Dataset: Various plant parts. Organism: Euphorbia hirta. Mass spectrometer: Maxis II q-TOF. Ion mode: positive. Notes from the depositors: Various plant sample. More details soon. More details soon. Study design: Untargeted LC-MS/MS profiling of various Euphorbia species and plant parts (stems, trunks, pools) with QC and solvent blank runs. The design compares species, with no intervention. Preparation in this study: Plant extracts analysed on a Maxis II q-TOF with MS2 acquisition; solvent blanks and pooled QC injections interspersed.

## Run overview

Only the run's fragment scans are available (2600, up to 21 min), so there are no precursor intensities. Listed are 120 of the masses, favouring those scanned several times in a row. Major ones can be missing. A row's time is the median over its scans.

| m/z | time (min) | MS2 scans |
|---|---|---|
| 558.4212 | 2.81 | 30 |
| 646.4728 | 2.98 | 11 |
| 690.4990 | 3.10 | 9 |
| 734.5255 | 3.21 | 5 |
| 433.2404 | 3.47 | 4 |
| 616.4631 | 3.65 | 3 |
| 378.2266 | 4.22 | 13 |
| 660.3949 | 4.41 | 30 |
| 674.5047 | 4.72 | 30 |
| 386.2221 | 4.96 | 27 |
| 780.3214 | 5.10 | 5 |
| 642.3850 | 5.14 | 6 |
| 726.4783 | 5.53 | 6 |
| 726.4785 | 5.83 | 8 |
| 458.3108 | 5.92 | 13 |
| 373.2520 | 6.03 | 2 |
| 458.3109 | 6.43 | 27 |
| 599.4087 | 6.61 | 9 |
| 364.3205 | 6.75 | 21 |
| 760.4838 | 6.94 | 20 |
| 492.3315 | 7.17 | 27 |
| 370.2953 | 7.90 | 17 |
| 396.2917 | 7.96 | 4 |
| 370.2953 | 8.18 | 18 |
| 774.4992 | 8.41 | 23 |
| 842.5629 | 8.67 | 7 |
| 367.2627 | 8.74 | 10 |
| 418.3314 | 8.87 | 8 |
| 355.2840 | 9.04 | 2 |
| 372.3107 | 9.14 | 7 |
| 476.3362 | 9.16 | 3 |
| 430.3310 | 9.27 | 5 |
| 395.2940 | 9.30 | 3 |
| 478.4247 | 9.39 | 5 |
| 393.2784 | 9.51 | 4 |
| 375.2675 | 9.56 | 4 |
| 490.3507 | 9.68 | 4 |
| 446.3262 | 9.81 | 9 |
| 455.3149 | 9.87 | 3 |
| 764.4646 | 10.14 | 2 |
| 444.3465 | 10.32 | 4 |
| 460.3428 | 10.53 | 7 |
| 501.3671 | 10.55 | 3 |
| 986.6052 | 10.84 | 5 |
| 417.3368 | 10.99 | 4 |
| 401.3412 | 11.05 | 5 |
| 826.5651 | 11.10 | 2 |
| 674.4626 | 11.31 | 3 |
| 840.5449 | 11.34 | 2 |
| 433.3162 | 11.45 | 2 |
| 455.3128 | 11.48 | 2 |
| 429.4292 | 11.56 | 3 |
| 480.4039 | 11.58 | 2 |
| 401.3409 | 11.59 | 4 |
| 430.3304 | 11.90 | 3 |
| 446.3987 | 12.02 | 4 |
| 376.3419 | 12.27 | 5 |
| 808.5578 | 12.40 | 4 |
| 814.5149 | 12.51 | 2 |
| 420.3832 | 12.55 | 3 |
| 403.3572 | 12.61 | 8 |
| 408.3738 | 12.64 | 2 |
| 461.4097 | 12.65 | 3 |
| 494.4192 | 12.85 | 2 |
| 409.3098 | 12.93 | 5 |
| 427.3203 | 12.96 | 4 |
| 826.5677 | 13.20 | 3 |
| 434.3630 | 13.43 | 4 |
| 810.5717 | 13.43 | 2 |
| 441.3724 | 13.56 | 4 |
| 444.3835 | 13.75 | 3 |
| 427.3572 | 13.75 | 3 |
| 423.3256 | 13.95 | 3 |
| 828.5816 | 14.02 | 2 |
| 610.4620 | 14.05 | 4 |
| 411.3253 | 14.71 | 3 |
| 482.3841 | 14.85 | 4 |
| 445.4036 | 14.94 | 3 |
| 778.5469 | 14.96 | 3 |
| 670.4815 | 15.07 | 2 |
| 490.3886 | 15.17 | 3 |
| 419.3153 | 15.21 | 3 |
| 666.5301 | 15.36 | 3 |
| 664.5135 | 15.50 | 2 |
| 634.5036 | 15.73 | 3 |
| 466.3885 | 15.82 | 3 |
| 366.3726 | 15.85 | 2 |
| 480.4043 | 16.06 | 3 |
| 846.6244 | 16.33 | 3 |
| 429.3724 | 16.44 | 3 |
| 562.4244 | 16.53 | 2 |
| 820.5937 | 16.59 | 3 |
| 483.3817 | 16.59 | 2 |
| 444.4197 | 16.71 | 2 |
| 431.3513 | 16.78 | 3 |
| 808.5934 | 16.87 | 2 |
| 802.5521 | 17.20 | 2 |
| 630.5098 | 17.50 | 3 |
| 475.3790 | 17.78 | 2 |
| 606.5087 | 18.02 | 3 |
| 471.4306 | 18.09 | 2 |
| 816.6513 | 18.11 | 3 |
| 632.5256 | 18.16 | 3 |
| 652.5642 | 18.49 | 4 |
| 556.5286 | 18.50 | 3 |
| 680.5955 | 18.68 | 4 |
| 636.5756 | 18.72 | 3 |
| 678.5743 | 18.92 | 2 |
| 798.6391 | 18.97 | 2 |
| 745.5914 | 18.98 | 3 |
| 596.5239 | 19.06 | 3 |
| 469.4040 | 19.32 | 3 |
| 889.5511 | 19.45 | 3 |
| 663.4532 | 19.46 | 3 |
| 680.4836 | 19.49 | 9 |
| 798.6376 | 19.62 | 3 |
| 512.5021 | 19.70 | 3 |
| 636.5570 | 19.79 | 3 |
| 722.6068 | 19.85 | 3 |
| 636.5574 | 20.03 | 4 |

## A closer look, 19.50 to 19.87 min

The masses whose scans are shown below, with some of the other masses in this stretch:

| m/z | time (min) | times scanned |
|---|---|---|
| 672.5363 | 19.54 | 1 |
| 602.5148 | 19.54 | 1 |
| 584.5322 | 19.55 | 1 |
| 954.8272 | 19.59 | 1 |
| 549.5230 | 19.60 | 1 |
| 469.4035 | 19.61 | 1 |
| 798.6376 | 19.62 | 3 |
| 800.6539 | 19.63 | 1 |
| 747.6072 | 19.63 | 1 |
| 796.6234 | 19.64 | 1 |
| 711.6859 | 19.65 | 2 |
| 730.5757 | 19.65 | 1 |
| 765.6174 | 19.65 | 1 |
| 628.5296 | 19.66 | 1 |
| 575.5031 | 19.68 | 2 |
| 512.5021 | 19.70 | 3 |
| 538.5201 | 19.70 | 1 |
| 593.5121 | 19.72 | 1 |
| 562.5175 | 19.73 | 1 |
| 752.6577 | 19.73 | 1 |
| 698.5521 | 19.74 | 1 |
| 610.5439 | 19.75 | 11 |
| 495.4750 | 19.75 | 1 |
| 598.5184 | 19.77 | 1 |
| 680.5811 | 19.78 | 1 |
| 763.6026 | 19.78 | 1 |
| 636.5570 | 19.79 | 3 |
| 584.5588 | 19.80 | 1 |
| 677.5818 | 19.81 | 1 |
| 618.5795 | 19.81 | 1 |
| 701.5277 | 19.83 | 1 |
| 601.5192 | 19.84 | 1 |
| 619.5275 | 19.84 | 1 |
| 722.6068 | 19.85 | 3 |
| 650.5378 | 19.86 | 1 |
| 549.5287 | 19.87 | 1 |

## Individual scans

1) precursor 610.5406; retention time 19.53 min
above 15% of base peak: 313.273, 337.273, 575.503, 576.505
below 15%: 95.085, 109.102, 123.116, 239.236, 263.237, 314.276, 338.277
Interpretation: Lipid: DG 16:0_18:2 (C37H68O5, [M+NH4]+).
Peak formulas, by exact mass:
  95.085 C7H11+
  239.236 C16H31O+
  263.237 C18H31O+
  313.273 C19H37O3+
  337.273 C21H37O3+
  575.503 C37H67O4+ (H2O + NH3 lost)

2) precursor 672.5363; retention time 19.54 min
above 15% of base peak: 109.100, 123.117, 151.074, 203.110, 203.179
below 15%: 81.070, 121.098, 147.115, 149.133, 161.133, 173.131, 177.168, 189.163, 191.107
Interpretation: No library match. No confident formula. Fragments with one fitting formula: 81.070 C6H9+.

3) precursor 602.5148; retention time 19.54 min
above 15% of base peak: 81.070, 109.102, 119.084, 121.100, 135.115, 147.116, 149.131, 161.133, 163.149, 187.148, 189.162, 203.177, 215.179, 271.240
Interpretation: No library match. Formula candidates: C38H68NO4+ 0.28. Fragments with one fitting formula: 147.116 C11H15+, 81.070 C6H9+.

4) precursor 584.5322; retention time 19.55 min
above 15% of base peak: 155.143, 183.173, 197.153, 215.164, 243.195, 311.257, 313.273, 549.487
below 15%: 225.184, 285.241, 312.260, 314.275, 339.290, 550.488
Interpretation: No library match. No confident formula. Fragments with one fitting formula: 155.143 C10H19O+.

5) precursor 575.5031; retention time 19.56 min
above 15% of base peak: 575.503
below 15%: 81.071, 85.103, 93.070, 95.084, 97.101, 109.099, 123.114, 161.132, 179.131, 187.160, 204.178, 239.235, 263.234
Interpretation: Tentative composition C37H67O4+.

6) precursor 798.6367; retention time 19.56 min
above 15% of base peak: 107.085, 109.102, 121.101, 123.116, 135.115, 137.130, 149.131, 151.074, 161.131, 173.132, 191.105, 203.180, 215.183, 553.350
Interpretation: Tentative composition C53H84NO4+.
Peak formulas, by exact mass:
  107.085 C8H11+
  109.102 C8H13+
  151.074 C9H11O2+
  173.132 C13H17+
  191.105 C12H15O2+

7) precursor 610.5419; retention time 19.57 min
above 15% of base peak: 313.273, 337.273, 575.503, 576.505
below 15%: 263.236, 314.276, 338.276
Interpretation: [M+NH4]+ of DG 16:0_18:2, C37H68O5 (rule-based lipid annotation). Chain lengths come from the fragments; sn-positions and double-bond positions are open.
Peak formulas, by exact mass:
  263.236 C18H31O+
  313.273 C19H37O3+
  337.273 C21H37O3+
  575.503 C37H67O4+ (H2O + NH3 lost)

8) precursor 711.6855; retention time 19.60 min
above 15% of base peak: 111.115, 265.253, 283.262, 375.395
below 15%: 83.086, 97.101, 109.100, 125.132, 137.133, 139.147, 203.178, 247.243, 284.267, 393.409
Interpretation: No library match. No confident formula. Fragments with one fitting formula: 125.132 C9H17+, 97.101 C7H13+, 83.086 C6H11+.

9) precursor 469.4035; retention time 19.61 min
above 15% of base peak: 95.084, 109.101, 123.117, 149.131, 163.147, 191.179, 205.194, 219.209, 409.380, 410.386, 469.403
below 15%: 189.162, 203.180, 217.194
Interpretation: Ion C32H53O2+, likely [M+H]+ of C32H52O2; structure open. Class: Prenol lipids.
Structure candidates for C32H52O2 [M+H]+, most likely first:
  beta-amyrin acetate, CC(=O)OC1CCC2(C)C(CCC3(C)C2CC=C2C4CC(C)(C)CCC4(C)CCC23C)C1(C)C: 7%
  CC(=O)OC1CCC2(C)C(CCC3(C)C2CC=C2C4C(C)C(C)CCC4(C)CCC23C)C1(C)C: 7%
  not listed: 86%
Peak formulas, by exact mass:
  95.084 C7H11+
  109.101 C8H13+
  163.147 C12H19+
  191.179 C14H23+
  205.194 C15H25+
  217.194 C16H25+
  409.380 C30H49+ (C2H4O2 lost)
  469.403 C32H53O2+ precursor

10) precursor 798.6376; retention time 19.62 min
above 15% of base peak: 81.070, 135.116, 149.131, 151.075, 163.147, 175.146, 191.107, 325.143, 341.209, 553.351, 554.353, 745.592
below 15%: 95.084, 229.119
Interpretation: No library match. No confident formula.

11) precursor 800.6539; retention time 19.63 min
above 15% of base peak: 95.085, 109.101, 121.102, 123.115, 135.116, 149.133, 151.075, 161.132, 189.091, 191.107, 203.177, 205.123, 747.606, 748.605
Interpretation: Ion C53H86NO4+, likely [M+NH4]+ of C53H82O4; structure open.
Peak formulas, by exact mass:
  95.085 C7H11+
  109.101 C8H13+
  151.075 C9H11O2+
  189.091 C12H13O2+
  191.107 C12H15O2+
  205.123 C13H17O2+
  747.606 C53H79O2+ (2 H2O + NH3 lost)

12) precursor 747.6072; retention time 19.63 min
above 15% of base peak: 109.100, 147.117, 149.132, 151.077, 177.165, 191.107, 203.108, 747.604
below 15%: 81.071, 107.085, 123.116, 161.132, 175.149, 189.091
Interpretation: Appears at about the same time as scan 11, and together they fit one molecule, C53H82O4, as [M+NH4]+ there and [M+H-2H2O]+ here. Going by this scan only: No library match. No confident formula. Fragments with one fitting formula: 147.117 C11H15+, 107.085 C8H11+.

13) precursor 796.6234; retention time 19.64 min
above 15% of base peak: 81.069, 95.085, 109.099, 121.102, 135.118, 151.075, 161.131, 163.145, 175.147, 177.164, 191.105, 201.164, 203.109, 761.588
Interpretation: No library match. No confident formula. Neutral losses: H2O + NH3 to 761.588. Fragments with one fitting formula: 95.085 C7H11+, 81.069 C6H9+.

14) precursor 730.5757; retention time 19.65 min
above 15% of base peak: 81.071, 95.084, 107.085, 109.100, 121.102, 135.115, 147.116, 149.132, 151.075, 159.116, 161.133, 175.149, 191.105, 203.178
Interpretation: Tentative composition C48H76NO4+.
Peak formulas, by exact mass:
  107.085 C8H11+
  109.100 C8H13+
  147.116 C11H15+
  151.075 C9H11O2+
  159.116 C12H15+
  191.105 C12H15O2+
  203.178 C15H23+

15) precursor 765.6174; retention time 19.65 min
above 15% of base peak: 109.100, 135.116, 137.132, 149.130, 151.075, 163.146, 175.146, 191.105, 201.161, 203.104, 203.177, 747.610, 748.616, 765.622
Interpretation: Appears at about the same time as scan 11, and the two masses fit one molecule, C53H82O4, as [M+NH4]+ there and [M+H-H2O]+ here. Without that clue: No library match. No confident formula. Fragments with one fitting formula: 137.132 C10H17+.

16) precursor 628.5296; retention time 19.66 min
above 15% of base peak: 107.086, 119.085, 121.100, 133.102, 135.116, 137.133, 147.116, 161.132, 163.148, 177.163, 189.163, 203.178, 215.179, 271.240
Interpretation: Ion C40H70NO4+, likely [M+NH4]+ of C40H66O4; structure open.
Peak formulas, by exact mass:
  107.086 C8H11+
  119.085 C9H11+
  147.116 C11H15+
  163.148 C12H19+
  177.163 C13H21+
  189.163 C14H21+
  203.178 C15H23+
  215.179 C16H23+
  271.240 C20H31+

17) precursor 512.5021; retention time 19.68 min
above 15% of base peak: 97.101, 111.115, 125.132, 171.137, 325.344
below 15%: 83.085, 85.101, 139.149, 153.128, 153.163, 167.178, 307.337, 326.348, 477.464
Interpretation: Ion C32H66NO3+, likely [M+NH4]+ of C32H62O3; structure open.

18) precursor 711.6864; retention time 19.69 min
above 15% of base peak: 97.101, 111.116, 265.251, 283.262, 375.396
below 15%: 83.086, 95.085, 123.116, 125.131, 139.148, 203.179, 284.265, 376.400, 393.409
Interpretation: Formula only (level 4): C45H90O5, [M+H]+.
Peak formulas, by exact mass:
  83.086 C6H11+
  95.085 C7H11+
  97.101 C7H13+
  111.116 C8H15+
  125.131 C9H17+
  139.148 C10H19+
  203.179 C15H23+
  265.251 C18H33O+
  283.262 C18H35O2+
  375.396 C27H51+
  393.409 C27H53O+

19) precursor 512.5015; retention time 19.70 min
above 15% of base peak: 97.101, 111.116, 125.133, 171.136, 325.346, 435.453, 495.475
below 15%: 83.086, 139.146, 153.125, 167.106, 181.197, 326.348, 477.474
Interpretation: Ion C32H66NO3+, likely [M+NH4]+ of C32H62O3; structure open.
Peak formulas, by exact mass:
  97.101 C7H13+
  111.116 C8H15+
  125.133 C9H17+
  167.106 C10H15O2+
  325.346 C22H45O+ (C10H21NO2 lost)
  495.475 C32H63O3+ (NH3 lost)

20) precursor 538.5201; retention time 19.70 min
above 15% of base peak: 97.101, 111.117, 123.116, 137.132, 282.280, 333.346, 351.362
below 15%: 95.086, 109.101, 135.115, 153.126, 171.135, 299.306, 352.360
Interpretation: Tentative composition C34H68NO3+.
Peak formulas, by exact mass:
  95.086 C7H11+
  97.101 C7H13+
  109.101 C8H13+
  111.117 C8H15+
  137.132 C10H17+
  153.126 C10H17O+
  351.362 C24H47O+ (C10H21NO2 lost)

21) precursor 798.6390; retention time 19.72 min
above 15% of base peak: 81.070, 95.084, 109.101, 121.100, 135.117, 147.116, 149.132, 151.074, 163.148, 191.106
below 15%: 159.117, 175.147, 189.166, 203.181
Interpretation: Tentative composition C53H84NO4+.
Peak formulas, by exact mass:
  81.070 C6H9+
  95.084 C7H11+
  109.101 C8H13+
  147.116 C11H15+
  151.074 C9H11O2+
  159.117 C12H15+
  163.148 C12H19+
  175.147 C13H19+
  191.106 C12H15O2+

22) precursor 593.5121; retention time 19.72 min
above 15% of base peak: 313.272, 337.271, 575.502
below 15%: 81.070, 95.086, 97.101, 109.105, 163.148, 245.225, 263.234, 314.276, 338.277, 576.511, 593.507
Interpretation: Ion C37H69O5+, likely [M+H]+ of C37H68O5; structure open. Class: Glycerolipids.
Peak formulas, by exact mass:
  81.070 C6H9+
  95.086 C7H11+
  97.101 C7H13+
  163.148 C12H19+
  245.225 C18H29+
  313.272 C19H37O3+
  337.271 C21H37O3+
  575.502 C37H67O4+ (H2O lost)
  576.511 C37H68O4+•
  593.507 C37H69O5+ precursor

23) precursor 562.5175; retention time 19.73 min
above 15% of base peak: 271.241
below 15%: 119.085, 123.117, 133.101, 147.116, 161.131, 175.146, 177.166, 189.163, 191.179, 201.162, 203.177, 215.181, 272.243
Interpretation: Ion C36H68NO3+, likely [M+NH4]+ of C36H64O3; structure open.
Peak formulas, by exact mass:
  119.085 C9H11+
  147.116 C11H15+
  189.163 C14H21+
  191.179 C14H23+
  271.241 C20H31+

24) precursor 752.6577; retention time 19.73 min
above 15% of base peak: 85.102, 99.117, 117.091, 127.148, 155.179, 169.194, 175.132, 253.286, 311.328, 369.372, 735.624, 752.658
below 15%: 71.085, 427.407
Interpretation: Ion C42H90NO9+, likely [M+NH4]+ of C42H86O9; structure open.
Peak formulas, by exact mass:
  71.085 C5H11+
  85.102 C6H13+
  99.117 C7H15+
  117.091 C6H13O2+
  127.148 C9H19+
  155.179 C11H23+
  169.194 C12H25+
  175.132 C9H19O3+
  369.372 C24H49O2+
  752.658 C42H90NO9+ precursor

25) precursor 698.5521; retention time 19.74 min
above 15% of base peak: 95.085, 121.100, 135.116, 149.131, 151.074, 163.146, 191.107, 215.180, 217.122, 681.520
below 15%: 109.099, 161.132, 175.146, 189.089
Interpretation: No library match. No confident formula. Fragments with one fitting formula: 95.085 C7H11+.

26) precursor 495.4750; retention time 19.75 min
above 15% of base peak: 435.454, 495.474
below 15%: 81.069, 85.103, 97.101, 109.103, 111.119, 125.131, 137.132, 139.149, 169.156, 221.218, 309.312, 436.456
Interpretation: Comes out with scan 17, and the two masses fit one molecule, C32H62O3, as [M+NH4]+ there and [M+H]+ here. Going by this scan only: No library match. Formula candidates: C32H63O3+ 0.16. Neutral losses: C2H4O2 to 435.454. Fragments with one fitting formula: 137.132 C10H17+, 97.101 C7H13+.

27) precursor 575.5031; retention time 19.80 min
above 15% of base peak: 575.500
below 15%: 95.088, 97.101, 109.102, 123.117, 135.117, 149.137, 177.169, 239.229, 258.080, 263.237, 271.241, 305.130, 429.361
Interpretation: Tentative composition C37H67O4+.

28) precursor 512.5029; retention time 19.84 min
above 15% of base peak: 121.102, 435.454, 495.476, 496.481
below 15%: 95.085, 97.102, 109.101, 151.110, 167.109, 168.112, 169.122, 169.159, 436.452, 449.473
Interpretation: Ion C32H66NO3+, likely [M+NH4]+ of C32H62O3; structure open. Class: Fatty Acyls.
Peak formulas, by exact mass:
  95.085 C7H11+
  109.101 C8H13+
  151.110 C10H15O+
  169.122 C10H17O2+
  169.159 C11H21O+
  435.454 C30H59O+ (C2H7NO2 lost)
  436.452 C29H58NO+ (C3H8O2 lost)
  495.476 C32H63O3+ (NH3 lost)

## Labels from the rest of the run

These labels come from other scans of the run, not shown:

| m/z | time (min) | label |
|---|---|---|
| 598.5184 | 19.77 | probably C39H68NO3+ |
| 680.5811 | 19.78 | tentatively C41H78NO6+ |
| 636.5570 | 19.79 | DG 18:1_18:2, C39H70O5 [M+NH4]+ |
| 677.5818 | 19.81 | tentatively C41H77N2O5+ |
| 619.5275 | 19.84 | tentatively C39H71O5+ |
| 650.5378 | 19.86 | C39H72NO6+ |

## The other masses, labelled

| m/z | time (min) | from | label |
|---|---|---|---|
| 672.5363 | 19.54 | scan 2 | not assigned |
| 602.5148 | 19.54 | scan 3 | not assigned |
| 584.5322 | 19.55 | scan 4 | not assigned |
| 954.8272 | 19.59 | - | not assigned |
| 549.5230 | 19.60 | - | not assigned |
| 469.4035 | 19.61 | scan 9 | probably C32H52O2 [M+H]+ |
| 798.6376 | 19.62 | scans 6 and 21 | tentatively C53H84NO4+ |
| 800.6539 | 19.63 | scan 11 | probably C53H82O4 [M+NH4]+ |
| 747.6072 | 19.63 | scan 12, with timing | probably [M+H-2H2O]+ of the molecule that gives 800.6539 (C53H82O4) |
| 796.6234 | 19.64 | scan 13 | not assigned |
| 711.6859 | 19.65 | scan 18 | probably C45H90O5 [M+H]+ |
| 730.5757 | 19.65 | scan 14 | tentatively C48H76NO4+ |
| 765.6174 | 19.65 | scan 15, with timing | probably [M+H-H2O]+ of the molecule that gives 800.6539 (C53H82O4) |
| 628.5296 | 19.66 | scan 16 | probably C40H66O4 [M+NH4]+ |
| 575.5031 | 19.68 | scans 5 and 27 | tentatively C37H67O4+ |
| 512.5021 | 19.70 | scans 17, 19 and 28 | probably C32H62O3 [M+NH4]+ |
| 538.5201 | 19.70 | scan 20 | tentatively C34H68NO3+ |
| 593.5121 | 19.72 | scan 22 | probably C37H68O5 [M+H]+ |
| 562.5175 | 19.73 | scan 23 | probably C36H64O3 [M+NH4]+ |
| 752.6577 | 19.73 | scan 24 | probably C42H86O9 [M+NH4]+ |
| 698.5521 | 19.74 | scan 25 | not assigned |
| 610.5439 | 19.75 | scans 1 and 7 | DG 16:0_18:2, C37H68O5 [M+NH4]+ |
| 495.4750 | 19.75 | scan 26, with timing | probably [M+H]+ of the molecule that gives 512.5021 (C32H62O3) |
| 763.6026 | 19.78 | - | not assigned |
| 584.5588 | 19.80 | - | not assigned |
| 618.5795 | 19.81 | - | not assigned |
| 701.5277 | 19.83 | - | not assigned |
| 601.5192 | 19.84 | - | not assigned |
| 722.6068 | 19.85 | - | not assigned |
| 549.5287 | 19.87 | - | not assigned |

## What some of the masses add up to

- At 19.63 min, 3 masses probably come from one molecule, C53H82O4: 800.6539 [M+NH4]+, 765.6174 [M+H-H2O]+ and 747.6072 [M+H-2H2O]+.
- At 19.70 min, 2 masses probably come from one molecule, C32H62O3: 512.5021 [M+NH4]+ and 495.4750 [M+H]+.